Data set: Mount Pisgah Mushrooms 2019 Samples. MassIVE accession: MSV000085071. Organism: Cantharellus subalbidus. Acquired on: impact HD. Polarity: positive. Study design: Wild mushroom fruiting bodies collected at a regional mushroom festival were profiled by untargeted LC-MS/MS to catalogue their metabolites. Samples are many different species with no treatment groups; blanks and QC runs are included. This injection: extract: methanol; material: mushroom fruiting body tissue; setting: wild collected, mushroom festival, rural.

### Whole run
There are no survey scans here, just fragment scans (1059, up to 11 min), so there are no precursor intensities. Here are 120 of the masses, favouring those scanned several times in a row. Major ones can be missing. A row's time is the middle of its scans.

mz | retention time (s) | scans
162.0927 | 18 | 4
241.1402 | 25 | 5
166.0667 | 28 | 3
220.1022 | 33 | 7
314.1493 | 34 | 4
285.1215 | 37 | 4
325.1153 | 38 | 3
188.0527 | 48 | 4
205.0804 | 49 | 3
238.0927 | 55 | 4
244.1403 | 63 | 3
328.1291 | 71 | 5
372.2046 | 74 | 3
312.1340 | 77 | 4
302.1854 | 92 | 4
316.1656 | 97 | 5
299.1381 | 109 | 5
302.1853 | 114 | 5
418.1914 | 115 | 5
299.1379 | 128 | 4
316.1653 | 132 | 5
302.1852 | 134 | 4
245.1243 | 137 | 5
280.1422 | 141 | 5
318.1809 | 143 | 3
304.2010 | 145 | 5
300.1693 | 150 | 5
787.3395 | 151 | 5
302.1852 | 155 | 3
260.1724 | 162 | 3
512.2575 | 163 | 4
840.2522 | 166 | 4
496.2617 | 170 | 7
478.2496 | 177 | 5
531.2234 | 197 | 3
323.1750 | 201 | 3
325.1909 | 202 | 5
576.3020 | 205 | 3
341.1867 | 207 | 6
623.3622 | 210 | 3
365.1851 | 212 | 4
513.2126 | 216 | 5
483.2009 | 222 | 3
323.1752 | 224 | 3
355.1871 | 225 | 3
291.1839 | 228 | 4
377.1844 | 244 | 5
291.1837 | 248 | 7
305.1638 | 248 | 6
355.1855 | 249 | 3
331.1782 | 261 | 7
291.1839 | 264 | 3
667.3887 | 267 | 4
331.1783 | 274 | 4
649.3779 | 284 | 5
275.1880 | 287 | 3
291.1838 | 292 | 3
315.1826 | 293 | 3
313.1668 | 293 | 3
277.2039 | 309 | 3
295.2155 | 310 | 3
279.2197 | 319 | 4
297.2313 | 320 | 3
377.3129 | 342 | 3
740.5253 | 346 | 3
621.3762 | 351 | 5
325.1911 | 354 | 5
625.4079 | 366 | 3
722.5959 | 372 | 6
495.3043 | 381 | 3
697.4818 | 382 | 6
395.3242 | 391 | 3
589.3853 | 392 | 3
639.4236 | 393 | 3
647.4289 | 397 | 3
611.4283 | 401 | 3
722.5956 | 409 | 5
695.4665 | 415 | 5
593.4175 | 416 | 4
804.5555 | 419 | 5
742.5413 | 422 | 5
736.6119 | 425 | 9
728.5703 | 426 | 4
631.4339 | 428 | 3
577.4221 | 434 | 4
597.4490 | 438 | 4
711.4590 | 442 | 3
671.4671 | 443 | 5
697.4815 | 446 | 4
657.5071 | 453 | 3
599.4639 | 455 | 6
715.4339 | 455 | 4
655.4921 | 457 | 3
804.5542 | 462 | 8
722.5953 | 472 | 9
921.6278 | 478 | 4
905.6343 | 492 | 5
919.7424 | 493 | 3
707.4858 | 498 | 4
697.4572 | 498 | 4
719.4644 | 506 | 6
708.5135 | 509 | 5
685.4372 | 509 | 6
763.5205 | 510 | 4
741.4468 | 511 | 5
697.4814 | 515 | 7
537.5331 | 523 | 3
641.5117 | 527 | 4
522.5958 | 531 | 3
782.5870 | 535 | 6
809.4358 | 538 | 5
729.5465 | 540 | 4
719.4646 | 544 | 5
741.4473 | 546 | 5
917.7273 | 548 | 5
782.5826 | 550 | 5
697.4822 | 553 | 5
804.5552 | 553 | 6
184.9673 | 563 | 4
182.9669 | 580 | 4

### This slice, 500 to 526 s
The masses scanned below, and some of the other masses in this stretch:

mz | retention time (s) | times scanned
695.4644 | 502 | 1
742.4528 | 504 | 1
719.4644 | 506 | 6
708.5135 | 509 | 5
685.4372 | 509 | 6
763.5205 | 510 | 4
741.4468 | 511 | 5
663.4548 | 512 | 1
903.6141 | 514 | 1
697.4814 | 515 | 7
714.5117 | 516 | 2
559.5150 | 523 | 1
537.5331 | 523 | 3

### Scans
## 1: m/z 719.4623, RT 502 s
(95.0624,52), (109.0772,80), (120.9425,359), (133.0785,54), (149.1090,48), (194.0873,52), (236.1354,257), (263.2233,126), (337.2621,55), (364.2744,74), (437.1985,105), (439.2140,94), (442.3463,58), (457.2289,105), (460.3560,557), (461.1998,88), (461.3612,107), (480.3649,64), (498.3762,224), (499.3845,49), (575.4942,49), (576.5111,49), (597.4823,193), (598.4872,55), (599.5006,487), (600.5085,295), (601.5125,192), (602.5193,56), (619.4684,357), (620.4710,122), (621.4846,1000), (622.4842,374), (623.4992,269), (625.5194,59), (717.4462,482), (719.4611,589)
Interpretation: Tentatively the lipid PA 36:4 (C39H69O8P, [M+Na]+).
Peak formulas, by exact mass: 719.4611 C39H69NaO8P+ precursor; 623.4992 C39H68NaO4+ (loss of HO4P); 621.4846 C39H66NaO4+ (loss of H3PO4); 599.5006 C37H68NaO4+ (loss of C2HO4P); 597.4823 C37H66NaO4+ (loss of C2H3O4P); 460.3560 C29H48O4+•

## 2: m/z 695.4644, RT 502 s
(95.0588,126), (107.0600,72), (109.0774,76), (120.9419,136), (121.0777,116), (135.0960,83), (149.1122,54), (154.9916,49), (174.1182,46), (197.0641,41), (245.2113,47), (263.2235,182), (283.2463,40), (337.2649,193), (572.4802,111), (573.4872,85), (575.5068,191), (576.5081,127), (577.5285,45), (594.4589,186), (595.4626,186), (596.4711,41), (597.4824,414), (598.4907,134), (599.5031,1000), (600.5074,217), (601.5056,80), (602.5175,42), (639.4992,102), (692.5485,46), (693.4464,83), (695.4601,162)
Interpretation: Likely the lipid PA 34:2 (C37H69O8P, [M+Na]+). A better scan would help confirm this.
Peak formulas, by exact mass: 695.4601 C37H69NaO8P+ precursor; 599.5031 C37H68NaO4+ (loss of HO4P); 598.4907 C37H67NaO4+•; 597.4824 C37H66NaO4+ (loss of H3PO4); 573.4872 C35H66NaO4+ (loss of C2H3O4P); 245.2113 C14H29O3+

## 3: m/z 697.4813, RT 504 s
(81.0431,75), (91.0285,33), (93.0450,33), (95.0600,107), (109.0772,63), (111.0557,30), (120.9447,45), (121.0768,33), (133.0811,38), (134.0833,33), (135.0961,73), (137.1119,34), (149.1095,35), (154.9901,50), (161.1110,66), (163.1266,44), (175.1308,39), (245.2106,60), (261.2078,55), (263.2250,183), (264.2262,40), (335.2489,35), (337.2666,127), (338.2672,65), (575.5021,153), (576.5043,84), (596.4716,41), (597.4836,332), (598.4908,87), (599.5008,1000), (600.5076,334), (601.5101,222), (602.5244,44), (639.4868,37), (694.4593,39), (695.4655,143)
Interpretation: Likely formula C39H69O8P ([M+H]+, ion C39H70O8P+).

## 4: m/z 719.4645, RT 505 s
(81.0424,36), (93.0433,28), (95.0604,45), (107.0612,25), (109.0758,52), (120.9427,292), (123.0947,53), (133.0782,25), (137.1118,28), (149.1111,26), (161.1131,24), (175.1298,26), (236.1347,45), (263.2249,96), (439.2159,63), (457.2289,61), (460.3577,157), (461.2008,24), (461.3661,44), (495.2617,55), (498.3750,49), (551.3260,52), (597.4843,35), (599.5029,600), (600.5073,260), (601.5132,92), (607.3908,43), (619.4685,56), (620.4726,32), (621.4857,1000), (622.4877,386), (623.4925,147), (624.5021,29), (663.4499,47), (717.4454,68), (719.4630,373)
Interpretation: Best ion formula, uncertain: C39H69NaO8P+.
Peak formulas, by exact mass: 719.4630 C39H69NaO8P+ precursor; 621.4857 C39H66NaO4+ (loss of H3PO4); 599.5029 C37H68NaO4+ (loss of C2HO4P)

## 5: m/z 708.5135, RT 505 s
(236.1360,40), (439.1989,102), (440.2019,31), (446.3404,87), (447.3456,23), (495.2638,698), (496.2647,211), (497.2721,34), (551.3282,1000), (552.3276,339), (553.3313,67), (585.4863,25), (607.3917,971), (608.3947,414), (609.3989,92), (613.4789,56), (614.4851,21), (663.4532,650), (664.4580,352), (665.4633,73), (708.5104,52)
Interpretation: Precursor loses C2H7N to 663.4532. Ranked ion formulas (unconfirmed): C37H76NO7P2+, score 0.08.

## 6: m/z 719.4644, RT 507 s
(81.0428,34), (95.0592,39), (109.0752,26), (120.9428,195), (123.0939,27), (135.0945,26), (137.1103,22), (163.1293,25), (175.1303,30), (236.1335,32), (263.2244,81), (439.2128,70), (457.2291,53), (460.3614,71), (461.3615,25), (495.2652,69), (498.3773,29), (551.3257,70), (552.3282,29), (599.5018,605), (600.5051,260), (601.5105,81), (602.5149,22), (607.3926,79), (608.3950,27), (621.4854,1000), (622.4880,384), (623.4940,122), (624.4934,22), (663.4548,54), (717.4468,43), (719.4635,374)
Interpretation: Tentatively the lipid PA 36:4 (C39H69O8P, [M+Na]+).
Peak formulas, by exact mass: 719.4635 C39H69NaO8P+ precursor; 621.4854 C39H66NaO4+ (loss of H3PO4); 599.5018 C37H68NaO4+ (loss of C2HO4P)

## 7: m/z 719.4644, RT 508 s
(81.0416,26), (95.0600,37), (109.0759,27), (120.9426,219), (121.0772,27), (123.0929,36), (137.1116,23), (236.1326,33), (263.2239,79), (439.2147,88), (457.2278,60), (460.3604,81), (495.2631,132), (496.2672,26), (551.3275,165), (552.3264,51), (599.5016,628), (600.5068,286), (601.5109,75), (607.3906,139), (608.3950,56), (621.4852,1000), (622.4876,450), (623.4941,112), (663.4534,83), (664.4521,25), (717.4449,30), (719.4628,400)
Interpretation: Best ion formula, uncertain: C39H69NaO8P+.
Peak formulas, by exact mass: 719.4628 C39H69NaO8P+ precursor; 621.4852 C39H66NaO4+ (loss of H3PO4); 599.5016 C37H68NaO4+ (loss of C2HO4P)

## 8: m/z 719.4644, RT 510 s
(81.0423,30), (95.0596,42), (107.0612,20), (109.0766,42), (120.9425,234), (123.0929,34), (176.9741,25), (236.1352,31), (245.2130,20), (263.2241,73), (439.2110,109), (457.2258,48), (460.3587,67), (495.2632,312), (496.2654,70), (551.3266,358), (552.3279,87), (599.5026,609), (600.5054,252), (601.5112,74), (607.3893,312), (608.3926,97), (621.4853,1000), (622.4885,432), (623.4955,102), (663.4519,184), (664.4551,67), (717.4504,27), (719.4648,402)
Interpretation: Best ion formula, uncertain: C39H69NaO8P+.

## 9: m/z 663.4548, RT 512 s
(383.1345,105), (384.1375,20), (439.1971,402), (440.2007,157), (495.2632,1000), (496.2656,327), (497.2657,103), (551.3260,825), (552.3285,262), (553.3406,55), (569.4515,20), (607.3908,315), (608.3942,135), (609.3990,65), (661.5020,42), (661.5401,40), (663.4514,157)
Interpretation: Putatively Tris(2,4-di-tert-butylphenyl)phosphate (C42H63O4P, [M+H]+): CC(C)(C)c1ccc(OP(=O)(Oc2ccc(C(C)(C)C)cc2C(C)(C)C)Oc2ccc(C(C)(C)C)cc2C(C)(C)C)c(C(C)(C)C)c1 Regioisomers cannot be ruled out by MS2.
Peak formulas, by exact mass: 663.4514 C42H64O4P+ precursor; 607.3908 C38H56O4P+ (loss of C4H8); 551.3260 C34H48O4P+ (loss of C8H16); 495.2632 C30H40O4P+ (loss of C12H24)

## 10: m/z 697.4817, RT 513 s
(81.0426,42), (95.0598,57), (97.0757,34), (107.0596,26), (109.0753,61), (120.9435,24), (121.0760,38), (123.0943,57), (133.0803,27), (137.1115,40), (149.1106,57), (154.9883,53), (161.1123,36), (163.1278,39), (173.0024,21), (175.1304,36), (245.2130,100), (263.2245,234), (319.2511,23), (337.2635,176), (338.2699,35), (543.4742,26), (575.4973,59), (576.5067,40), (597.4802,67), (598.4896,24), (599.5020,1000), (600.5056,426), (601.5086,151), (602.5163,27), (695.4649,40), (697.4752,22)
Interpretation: Likely formula C39H69O8P ([M+H]+, ion C39H70O8P+).

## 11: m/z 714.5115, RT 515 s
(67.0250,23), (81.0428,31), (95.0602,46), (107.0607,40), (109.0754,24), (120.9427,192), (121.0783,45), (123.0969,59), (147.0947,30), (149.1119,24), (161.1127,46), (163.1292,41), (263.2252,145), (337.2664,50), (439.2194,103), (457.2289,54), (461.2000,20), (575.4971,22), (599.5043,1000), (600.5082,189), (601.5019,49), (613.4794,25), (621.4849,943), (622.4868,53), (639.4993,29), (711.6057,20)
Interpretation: Best ion formula, uncertain: C39H73NO8P+. Class: Glycerophospholipids. This ion alone may not settle the call.
Peak formulas, by exact mass: 621.4849 C34H70O7P+ (loss of C5H3NO); 263.2252 C17H29NO+•

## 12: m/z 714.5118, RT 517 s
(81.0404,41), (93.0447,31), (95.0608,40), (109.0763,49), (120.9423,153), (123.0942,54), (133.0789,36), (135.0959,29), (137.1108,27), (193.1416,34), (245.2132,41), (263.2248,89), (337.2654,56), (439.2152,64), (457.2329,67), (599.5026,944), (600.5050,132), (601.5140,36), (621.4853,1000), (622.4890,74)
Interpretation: Best ion formula, uncertain: C39H73NO8P+. This ion alone may not settle the call.
Peak formulas, by exact mass: 621.4853 C34H70O7P+ (loss of C5H3NO); 457.2329 C23H38O7P+

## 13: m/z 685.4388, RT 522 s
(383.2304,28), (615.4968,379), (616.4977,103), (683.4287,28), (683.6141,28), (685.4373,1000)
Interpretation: Elutes with scan 9, and the two masses fit one molecule, C42H63O4P, as [M+H]+ there and [M+Na]+ here. That would make the ion C42H63NaO4P+.

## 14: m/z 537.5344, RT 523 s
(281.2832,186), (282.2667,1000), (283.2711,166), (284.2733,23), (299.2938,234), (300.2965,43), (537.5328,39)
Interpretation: Ranked ion formulas (unconfirmed): C34H69N2O2+, score 0.14.

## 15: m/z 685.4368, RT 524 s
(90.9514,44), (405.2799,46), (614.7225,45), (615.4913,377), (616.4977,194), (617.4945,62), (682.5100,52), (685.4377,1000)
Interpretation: Elutes with scan 9, and the two masses fit one molecule, C42H63O4P, as [M+H]+ there and [M+Na]+ here. That would make the ion C42H63NaO4P+.

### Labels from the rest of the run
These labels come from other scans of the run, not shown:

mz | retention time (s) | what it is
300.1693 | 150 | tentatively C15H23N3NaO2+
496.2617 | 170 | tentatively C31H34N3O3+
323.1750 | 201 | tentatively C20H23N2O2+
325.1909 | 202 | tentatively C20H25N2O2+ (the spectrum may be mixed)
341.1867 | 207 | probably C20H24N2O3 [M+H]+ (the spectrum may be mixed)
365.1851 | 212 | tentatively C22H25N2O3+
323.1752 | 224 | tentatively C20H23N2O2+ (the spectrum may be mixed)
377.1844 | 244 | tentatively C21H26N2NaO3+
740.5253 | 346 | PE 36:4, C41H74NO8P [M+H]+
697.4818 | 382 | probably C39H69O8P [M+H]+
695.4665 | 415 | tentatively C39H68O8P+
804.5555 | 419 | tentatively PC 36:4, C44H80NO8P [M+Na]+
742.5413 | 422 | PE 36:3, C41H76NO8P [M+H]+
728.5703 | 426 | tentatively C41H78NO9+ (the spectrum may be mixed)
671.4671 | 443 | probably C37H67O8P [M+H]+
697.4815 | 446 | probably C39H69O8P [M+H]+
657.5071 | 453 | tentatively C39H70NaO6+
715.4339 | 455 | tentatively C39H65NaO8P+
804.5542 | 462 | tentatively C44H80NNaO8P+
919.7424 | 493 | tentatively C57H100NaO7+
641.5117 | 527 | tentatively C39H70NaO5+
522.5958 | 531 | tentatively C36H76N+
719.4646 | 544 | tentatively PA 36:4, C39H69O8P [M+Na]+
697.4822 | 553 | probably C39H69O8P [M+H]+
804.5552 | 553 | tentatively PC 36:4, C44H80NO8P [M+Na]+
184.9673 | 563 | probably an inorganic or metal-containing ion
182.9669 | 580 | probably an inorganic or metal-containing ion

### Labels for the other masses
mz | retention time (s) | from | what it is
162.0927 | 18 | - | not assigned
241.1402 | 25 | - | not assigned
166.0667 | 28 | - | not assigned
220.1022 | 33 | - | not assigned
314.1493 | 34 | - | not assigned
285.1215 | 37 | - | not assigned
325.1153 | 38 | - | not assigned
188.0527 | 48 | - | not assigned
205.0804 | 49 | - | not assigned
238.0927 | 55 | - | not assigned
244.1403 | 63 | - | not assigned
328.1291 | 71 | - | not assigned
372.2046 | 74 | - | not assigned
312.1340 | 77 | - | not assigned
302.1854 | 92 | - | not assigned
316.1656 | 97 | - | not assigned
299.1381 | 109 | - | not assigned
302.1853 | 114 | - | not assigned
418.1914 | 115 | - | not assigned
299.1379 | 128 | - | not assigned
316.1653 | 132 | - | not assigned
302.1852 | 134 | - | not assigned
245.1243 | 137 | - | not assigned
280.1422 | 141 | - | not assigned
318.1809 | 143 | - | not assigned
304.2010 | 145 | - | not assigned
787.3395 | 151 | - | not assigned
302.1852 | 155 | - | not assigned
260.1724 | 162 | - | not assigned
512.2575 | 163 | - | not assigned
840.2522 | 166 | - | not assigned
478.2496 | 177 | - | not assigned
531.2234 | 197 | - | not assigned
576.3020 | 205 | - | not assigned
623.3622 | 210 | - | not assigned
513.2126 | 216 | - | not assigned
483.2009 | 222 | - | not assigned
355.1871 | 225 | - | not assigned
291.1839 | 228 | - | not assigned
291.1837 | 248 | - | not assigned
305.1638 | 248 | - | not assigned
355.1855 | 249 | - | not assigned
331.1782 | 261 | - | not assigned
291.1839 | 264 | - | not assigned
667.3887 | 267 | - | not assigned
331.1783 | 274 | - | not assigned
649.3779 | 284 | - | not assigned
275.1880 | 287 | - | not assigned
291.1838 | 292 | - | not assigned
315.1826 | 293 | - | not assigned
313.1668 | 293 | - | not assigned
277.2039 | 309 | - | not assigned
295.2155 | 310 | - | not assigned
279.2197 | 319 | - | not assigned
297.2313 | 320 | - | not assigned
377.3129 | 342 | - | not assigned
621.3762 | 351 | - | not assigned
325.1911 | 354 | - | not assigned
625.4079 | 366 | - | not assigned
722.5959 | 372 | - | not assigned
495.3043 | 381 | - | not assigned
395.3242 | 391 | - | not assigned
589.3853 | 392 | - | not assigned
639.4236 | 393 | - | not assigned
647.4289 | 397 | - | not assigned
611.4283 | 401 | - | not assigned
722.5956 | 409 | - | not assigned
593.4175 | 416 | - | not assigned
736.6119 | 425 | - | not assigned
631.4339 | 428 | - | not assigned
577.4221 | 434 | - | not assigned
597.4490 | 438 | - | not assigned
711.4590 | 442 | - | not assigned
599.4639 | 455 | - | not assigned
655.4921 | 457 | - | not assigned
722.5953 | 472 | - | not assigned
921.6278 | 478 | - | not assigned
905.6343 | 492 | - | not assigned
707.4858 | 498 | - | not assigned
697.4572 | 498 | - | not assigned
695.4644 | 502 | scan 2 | likely PA 34:2, C37H69O8P [M+Na]+
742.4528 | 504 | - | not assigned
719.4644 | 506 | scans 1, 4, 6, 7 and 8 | tentatively PA 36:4, C39H69O8P [M+Na]+
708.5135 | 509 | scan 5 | not assigned
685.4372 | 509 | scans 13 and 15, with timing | probably [M+Na]+ of the molecule that gives 663.4548 (putatively Tris(2,4-di-tert-butylphenyl)phosphate), usually a lab contaminant
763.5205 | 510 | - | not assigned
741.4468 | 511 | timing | probably [M+2Na-H]+ of the molecule that gives 719.4644 (tentatively PA 36:4)
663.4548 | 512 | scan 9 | putatively Tris(2,4-di-tert-butylphenyl)phosphate, C42H63O4P [M+H]+, usually a lab contaminant
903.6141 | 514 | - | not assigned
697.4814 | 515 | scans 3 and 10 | probably C39H69O8P [M+H]+
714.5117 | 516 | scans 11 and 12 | tentatively C39H73NO8P+
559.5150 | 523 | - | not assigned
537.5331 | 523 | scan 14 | not assigned
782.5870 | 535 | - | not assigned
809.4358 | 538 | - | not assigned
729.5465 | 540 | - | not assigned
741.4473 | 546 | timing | probably [M+2Na-H]+ of the molecule that gives 719.4646 (tentatively PA 36:4)
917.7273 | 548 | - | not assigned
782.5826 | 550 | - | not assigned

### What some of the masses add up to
- At 506 s, 2 masses probably come from one molecule, tentatively PA 36:4 (C39H69O8P): 719.4644 [M+Na]+ and 741.4468 [M+2Na-H]+.
- At 512 s, 2 masses probably come from one molecule, putatively Tris(2,4-di-tert-butylphenyl)phosphate (C42H63O4P), usually a lab contaminant: 663.4548 [M+H]+ and 685.4372 [M+Na]+.
- At 544 s, 2 masses probably come from one molecule, tentatively PA 36:4 (C39H69O8P): 719.4646 [M+Na]+ and 741.4473 [M+2Na-H]+.